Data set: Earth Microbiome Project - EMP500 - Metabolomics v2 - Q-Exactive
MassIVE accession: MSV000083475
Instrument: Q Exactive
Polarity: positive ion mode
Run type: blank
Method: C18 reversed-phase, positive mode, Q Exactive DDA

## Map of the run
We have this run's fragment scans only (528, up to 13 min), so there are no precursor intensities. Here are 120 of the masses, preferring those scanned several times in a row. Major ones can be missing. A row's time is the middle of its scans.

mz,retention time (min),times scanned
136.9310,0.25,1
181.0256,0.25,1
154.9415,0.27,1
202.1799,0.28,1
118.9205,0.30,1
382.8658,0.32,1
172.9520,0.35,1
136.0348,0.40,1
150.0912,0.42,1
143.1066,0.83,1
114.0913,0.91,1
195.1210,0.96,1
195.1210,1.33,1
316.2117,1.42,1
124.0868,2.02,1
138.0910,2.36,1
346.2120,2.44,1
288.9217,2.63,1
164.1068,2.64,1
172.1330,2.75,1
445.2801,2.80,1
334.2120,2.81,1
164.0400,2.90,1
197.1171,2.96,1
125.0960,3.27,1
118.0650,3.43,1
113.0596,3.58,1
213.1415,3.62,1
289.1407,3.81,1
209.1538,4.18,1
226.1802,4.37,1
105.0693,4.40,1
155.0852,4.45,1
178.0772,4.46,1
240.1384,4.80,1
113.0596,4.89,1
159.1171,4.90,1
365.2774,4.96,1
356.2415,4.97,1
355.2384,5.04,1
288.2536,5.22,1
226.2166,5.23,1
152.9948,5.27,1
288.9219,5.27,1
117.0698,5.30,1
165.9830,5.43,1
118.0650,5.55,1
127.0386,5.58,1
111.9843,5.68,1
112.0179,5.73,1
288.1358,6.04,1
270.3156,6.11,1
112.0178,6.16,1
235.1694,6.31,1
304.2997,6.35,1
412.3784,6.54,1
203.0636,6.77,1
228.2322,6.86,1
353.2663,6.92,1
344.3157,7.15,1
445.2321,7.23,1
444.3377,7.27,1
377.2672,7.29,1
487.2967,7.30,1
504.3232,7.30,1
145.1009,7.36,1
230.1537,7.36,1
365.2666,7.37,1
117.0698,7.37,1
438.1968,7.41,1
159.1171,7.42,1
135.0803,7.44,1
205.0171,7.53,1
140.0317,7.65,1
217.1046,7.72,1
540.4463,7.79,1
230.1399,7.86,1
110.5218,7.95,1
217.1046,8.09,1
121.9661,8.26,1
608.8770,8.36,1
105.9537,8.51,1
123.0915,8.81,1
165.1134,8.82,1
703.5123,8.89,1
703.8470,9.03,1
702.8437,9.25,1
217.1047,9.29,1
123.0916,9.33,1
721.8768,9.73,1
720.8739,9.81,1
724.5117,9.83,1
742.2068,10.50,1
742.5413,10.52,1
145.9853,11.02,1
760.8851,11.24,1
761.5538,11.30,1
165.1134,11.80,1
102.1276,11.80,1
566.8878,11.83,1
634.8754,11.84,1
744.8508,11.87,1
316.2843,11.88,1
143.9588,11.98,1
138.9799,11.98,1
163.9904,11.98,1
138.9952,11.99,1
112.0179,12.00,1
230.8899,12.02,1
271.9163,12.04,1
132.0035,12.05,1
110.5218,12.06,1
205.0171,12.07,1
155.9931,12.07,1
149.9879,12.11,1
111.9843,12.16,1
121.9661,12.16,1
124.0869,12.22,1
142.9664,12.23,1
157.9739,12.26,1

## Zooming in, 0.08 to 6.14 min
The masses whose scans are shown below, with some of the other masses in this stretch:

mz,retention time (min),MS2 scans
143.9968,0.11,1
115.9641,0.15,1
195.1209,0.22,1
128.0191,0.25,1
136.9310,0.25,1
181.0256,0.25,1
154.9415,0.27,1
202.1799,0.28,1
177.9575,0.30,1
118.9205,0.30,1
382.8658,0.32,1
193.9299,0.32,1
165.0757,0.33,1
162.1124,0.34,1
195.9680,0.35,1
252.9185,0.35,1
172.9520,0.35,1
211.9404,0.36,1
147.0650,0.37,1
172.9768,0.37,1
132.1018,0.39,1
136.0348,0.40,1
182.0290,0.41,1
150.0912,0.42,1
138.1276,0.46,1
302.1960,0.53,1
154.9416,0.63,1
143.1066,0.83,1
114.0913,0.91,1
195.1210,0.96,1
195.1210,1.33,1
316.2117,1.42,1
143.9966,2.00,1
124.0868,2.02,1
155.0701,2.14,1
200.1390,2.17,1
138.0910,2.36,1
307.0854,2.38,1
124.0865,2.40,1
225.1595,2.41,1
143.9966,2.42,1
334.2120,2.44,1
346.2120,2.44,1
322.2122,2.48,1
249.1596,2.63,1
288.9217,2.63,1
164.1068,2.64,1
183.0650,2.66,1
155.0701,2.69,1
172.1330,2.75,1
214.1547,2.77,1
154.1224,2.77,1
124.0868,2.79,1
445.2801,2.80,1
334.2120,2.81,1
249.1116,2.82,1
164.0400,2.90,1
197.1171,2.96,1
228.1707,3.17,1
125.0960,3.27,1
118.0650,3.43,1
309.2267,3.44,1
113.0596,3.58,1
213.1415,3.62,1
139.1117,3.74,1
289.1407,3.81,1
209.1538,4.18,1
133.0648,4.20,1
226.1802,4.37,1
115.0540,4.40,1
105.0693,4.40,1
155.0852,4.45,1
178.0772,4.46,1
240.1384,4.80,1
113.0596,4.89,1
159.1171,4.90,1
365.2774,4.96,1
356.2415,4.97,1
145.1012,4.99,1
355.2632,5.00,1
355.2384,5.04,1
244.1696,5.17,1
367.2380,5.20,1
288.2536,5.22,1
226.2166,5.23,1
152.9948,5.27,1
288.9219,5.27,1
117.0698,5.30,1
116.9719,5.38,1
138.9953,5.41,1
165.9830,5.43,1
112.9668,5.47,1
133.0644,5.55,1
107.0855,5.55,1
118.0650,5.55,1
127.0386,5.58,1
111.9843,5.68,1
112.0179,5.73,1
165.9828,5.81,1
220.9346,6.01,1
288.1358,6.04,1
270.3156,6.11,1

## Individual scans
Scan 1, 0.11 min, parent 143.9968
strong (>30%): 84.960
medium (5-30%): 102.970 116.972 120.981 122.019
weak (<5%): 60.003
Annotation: Reads as inorganic or metal-containing ion. Confidence 0.80.

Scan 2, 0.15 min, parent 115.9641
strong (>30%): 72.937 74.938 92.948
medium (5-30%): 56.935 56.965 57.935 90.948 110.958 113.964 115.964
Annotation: Reads as inorganic or metal-containing ion. Confidence 0.80.

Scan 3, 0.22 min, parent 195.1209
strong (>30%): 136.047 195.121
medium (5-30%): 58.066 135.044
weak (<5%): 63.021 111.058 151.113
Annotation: Composition C11H16NO2+; not identified further. What was isolated is the M+1 isotope of that ion.

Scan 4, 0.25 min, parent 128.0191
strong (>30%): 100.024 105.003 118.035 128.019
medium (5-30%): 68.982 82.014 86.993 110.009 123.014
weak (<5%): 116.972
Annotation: Likely magnesium adduct ion: MgC3H6NO3+. Confidence 0.73.

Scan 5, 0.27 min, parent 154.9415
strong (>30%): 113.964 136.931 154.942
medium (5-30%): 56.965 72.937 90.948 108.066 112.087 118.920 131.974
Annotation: Reads as inorganic or metal-containing ion. Confidence 0.80.

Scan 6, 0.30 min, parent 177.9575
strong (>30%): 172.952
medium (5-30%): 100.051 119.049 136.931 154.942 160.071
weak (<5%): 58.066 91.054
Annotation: Reads as inorganic or metal-containing ion. Confidence 0.80.

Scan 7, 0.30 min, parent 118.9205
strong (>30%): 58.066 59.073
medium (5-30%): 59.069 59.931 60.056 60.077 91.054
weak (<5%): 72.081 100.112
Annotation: Not annotated.

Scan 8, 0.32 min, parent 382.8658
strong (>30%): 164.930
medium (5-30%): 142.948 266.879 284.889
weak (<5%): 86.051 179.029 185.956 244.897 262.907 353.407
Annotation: Reads as inorganic or metal-containing ion. Confidence 0.80.

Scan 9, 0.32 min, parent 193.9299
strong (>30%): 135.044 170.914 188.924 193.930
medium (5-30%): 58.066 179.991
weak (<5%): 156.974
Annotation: Reads as inorganic or metal-containing ion. This scan alone may not settle the call. Confidence 0.78.

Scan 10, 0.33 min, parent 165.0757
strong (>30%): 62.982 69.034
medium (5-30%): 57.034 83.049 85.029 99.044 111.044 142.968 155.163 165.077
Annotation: C6H13O5+; most likely C6H12O5 as [M+H]+. No structure assigned.

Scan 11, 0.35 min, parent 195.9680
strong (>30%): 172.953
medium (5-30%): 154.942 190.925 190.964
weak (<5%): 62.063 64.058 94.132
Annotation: Reads as inorganic or metal-containing ion. Confidence 0.80.

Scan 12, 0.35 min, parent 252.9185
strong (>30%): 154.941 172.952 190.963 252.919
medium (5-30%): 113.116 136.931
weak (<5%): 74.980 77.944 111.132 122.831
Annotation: Reads as inorganic or metal-containing ion. Confidence 0.80.

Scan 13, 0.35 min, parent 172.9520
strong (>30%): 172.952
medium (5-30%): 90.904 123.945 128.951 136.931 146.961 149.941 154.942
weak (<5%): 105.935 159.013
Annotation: Reads as inorganic or metal-containing ion. Confidence 0.80.

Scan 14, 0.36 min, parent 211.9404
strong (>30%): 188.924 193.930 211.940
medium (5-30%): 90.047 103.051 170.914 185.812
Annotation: Reads as inorganic or metal-containing ion. Confidence 0.80.

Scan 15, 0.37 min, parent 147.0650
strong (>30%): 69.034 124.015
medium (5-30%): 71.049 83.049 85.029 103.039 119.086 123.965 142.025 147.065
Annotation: Elutes with scan 10, and the two masses fit one molecule, C6H12O5, as [M+H]+ there and [M+H-H2O]+ here. So this ion is probably C6H11O4+.

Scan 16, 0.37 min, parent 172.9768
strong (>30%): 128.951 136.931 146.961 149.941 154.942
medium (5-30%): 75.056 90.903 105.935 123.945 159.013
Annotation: Reads as inorganic or metal-containing ion. Confidence 0.80.

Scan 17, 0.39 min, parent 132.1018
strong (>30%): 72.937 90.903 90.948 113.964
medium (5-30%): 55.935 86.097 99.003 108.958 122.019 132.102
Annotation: Composition C6H14NO2+; not identified further. Much of the strong signal is not assigned to this ion.

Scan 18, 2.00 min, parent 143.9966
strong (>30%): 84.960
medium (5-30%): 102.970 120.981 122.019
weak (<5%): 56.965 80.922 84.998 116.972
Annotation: Reads as inorganic or metal-containing ion. Confidence 0.80.

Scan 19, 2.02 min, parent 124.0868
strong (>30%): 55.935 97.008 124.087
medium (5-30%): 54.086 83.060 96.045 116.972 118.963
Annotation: Ion formula probably C6H10N3+. This scan alone may not settle the call.

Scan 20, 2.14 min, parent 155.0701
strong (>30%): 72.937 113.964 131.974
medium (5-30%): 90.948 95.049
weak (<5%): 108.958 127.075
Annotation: Composition C8H11O3+; not identified further. Much of the strong signal is not assigned to this ion.

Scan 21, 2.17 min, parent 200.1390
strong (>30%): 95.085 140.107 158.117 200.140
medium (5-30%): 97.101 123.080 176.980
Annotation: Ion formula probably C9H18N3O2+. Confidence 0.53.
Fragment ions: 200.140: precursor; 158.117: C8H16NO2+; 140.107: C8H14NO+; 123.080: C8H11O+; 97.101: C7H13+; 95.085: C7H11+

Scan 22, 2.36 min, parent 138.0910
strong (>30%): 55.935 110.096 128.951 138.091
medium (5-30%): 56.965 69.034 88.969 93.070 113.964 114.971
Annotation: Composition C8H12NO+; not identified further.

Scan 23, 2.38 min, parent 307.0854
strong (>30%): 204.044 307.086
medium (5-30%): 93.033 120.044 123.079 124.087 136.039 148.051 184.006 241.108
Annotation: Likely Cc1cc(C)nc(NS(=O)(=O)c2ccc(NC=O)cc2)n1 (C13H14N4O3S, [M+H]+). Confidence 0.73. Class: Benzene and substituted derivatives.
Possible structures for C13H14N4O3S [M+H]+ (probability): Cc1cc(C)nc(NS(=O)(=O)c2ccc(NC=O)cc2)n1 0.73; not listed 0.27
Fragment ions: 307.086: precursor; 241.108: C13H13N4O+; 204.044: C6H10N3O3S+; 184.006: C7H6NO3S+ (piece *S(=O)(=O)c1ccc(NC=O)cc1); 148.051: C7H6N3O+; 136.039: C7H6NO2+; 124.087: C6H10N3+ (piece *Nc1nc(C)cc(C)n1); 123.079: C6H9N3+•; 120.044: C7H6NO+ (piece *c1ccc(NC=O)cc1); 93.033: C6H5O+

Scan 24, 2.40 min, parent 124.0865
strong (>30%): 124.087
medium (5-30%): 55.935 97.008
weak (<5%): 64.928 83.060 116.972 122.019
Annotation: Ion formula probably C6H10N3+. This scan alone may not settle the call.

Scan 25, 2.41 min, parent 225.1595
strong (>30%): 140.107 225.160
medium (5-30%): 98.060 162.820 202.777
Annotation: C12H21N2O2+; most likely C12H20N2O2 as [M+H]+. No structure assigned. Confidence 0.89.
Fragment ions: 225.160: precursor; 140.107: C8H14NO+; 98.060: C5H8NO+

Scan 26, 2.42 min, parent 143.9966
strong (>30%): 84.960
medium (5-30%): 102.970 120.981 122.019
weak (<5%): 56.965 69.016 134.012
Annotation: Reads as inorganic or metal-containing ion. Confidence 0.80.

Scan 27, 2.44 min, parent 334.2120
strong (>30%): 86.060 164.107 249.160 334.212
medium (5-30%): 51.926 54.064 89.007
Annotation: C18H28N3O3+; most likely C18H27N3O3 as [M+H]+. No structure assigned. Confidence 0.82.
Fragment ions: 334.212: precursor; 249.160: C14H21N2O2+; 164.107: C10H14NO+; 86.060: C4H8NO+

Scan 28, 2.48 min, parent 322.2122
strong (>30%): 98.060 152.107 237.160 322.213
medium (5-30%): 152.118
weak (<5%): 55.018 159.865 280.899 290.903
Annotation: C17H28N3O3+; most likely C17H27N3O3 as [M+H]+. No structure assigned. Confidence 0.72.
Fragment ions: 322.213: precursor; 237.160: C13H21N2O2+; 152.118: C8H14N3+; 152.107: C9H14NO+; 98.060: C5H8NO+; 55.018: C3H3O+

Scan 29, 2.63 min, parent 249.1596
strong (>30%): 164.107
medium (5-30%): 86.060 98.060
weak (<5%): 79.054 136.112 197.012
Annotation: C14H21N2O2+; most likely C14H20N2O2 as [M+H]+. No structure assigned. Confidence 0.84.
Fragment ions: 164.107: C10H14NO+; 136.112: C9H14N+; 98.060: C5H8NO+; 86.060: C4H8NO+

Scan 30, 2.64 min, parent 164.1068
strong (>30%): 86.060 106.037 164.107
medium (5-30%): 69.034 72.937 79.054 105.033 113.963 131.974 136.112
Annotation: C10H14NO+; most likely C10H13NO as [M+H]+. No structure assigned.

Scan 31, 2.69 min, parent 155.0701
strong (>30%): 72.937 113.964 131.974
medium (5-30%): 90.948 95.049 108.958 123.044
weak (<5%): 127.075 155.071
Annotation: Composition C8H11O3+; not identified further. Possibly formed in the source. Much of the strong signal is not assigned to this ion.

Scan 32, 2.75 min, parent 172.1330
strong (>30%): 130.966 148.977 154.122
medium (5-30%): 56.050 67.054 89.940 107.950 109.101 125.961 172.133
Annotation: C9H18NO2+; most likely C9H17NO2 as [M+H]+. No structure assigned. Much of the strong signal is not assigned to this ion.

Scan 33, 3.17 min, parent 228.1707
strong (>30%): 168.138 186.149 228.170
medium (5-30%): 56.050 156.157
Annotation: Ion formula probably C11H22N3O2+. This scan alone may not settle the call. Confidence 0.79.
Fragment ions: 228.170: precursor; 186.149: C10H20NO2+; 168.138: C10H18NO+; 56.050: C3H6N+

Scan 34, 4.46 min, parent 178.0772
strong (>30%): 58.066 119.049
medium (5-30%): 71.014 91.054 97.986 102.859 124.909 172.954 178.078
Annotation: Unassigned.

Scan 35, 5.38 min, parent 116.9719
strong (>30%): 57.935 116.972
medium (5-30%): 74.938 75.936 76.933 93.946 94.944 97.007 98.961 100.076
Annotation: Reads as inorganic or metal-containing ion. Confidence 0.80.

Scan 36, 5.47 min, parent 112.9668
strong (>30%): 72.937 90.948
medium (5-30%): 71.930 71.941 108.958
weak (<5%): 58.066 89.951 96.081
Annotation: Reads as inorganic or metal-containing ion. Confidence 0.80.

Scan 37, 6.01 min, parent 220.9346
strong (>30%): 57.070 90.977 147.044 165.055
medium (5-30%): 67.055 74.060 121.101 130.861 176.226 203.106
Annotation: Unassigned.

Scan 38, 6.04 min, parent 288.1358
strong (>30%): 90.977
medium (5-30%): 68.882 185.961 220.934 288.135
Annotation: Ion formula probably C18H19NNaO+. This ion alone may not settle the call. Much of the strong signal is not assigned to this ion.

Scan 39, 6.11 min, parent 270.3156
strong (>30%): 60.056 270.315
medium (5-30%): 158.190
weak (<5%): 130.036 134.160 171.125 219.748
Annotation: Ion formula probably C18H40N+. This scan alone may not settle the call.

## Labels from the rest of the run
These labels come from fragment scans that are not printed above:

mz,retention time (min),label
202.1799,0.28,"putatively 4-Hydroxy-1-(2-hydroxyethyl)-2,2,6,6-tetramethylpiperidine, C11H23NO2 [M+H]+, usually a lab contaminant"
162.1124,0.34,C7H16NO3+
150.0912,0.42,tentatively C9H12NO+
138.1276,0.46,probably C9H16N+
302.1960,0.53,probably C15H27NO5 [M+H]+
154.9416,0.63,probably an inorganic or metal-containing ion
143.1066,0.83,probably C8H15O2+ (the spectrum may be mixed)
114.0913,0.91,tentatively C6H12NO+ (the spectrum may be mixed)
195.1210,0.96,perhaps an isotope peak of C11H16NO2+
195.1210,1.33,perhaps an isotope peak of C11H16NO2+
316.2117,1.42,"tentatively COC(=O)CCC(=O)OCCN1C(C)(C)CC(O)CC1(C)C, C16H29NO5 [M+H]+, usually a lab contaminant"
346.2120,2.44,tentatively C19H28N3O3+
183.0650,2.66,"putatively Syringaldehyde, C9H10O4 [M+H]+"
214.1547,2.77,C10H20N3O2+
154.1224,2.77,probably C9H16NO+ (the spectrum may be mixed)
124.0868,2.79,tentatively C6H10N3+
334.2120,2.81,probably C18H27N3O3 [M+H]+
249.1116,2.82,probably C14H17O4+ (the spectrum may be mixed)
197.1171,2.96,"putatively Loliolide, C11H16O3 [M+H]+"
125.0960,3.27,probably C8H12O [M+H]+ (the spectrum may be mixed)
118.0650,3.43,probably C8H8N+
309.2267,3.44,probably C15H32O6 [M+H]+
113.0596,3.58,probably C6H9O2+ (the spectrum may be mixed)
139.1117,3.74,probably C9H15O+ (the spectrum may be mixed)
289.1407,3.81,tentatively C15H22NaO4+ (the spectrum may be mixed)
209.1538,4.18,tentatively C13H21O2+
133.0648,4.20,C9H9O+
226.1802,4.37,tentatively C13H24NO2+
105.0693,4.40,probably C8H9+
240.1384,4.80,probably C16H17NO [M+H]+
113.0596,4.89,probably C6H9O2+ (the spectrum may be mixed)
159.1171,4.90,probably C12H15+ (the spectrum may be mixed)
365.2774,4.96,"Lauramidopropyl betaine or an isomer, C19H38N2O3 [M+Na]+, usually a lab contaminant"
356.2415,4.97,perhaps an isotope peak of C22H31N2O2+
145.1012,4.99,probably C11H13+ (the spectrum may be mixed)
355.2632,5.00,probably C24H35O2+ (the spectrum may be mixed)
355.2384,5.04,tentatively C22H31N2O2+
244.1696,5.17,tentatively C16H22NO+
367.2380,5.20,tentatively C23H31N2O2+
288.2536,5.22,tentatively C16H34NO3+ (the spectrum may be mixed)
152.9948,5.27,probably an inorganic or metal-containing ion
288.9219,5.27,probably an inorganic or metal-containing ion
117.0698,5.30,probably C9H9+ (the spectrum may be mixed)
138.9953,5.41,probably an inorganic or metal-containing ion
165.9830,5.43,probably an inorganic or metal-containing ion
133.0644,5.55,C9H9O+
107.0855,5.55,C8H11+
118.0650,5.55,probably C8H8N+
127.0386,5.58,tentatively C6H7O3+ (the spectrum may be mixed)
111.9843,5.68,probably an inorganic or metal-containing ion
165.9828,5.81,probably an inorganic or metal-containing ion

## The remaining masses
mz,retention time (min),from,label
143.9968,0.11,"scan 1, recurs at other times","probably an inorganic or metal-containing ion (perhaps background, or a peak's tail)"
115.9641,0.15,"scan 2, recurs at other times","probably an inorganic or metal-containing ion (perhaps background, or a peak's tail)"
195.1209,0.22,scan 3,perhaps an isotope peak of C11H16NO2+
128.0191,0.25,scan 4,probably a magnesium adduct ion
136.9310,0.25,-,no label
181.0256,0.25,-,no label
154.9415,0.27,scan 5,probably an inorganic or metal-containing ion
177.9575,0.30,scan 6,probably an inorganic or metal-containing ion
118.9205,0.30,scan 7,no label
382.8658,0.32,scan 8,probably an inorganic or metal-containing ion
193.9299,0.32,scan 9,probably an inorganic or metal-containing ion
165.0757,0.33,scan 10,probably C6H12O5 [M+H]+
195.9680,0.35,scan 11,probably an inorganic or metal-containing ion
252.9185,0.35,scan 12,probably an inorganic or metal-containing ion
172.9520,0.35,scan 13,probably an inorganic or metal-containing ion
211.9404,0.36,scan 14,probably an inorganic or metal-containing ion
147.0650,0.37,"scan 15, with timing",probably [M+H-H2O]+ of the molecule that gives 165.0757 (C6H12O5)
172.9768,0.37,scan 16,probably an inorganic or metal-containing ion
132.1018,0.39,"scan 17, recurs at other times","probably C6H14NO2+ (the spectrum may be mixed) (perhaps background, or a peak's tail)"
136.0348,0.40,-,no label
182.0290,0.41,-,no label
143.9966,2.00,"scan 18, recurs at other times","probably an inorganic or metal-containing ion (perhaps background, or a peak's tail)"
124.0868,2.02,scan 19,tentatively C6H10N3+
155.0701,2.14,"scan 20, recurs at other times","probably C8H11O3+ (the spectrum may be mixed) (perhaps background, or a peak's tail)"
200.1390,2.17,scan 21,tentatively C9H18N3O2+
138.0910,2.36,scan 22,probably C8H12NO+
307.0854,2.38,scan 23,"likely Cc1cc(C)nc(NS(=O)(=O)c2ccc(NC=O)cc2)n1, C13H14N4O3S [M+H]+"
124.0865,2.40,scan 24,tentatively C6H10N3+
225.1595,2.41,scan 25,probably C12H20N2O2 [M+H]+
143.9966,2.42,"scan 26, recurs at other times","probably an inorganic or metal-containing ion (perhaps background, or a peak's tail)"
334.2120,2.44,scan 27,probably C18H27N3O3 [M+H]+
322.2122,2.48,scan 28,probably C17H27N3O3 [M+H]+
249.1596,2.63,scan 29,probably C14H20N2O2 [M+H]+
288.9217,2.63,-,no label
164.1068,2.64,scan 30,probably C10H13NO [M+H]+
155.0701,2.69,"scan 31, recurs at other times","probably C8H11O3+ (the spectrum may be mixed) (perhaps background, or a peak's tail)"
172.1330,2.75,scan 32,probably C9H17NO2 [M+H]+ (the spectrum may be mixed)
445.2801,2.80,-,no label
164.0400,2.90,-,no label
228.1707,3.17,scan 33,tentatively C11H22N3O2+
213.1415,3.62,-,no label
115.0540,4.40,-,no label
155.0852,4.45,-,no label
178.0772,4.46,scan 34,no label
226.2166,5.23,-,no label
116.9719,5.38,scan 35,probably an inorganic or metal-containing ion
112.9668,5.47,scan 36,probably an inorganic or metal-containing ion
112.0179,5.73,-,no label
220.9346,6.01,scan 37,no label
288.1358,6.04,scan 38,tentatively C18H19NNaO+ (the spectrum may be mixed)
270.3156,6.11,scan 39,tentatively C18H40N+

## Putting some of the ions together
- At 0.33 min, 2 masses probably come from one molecule, C6H12O5: 165.0757 [M+H]+ and 147.0650 [M+H-H2O]+.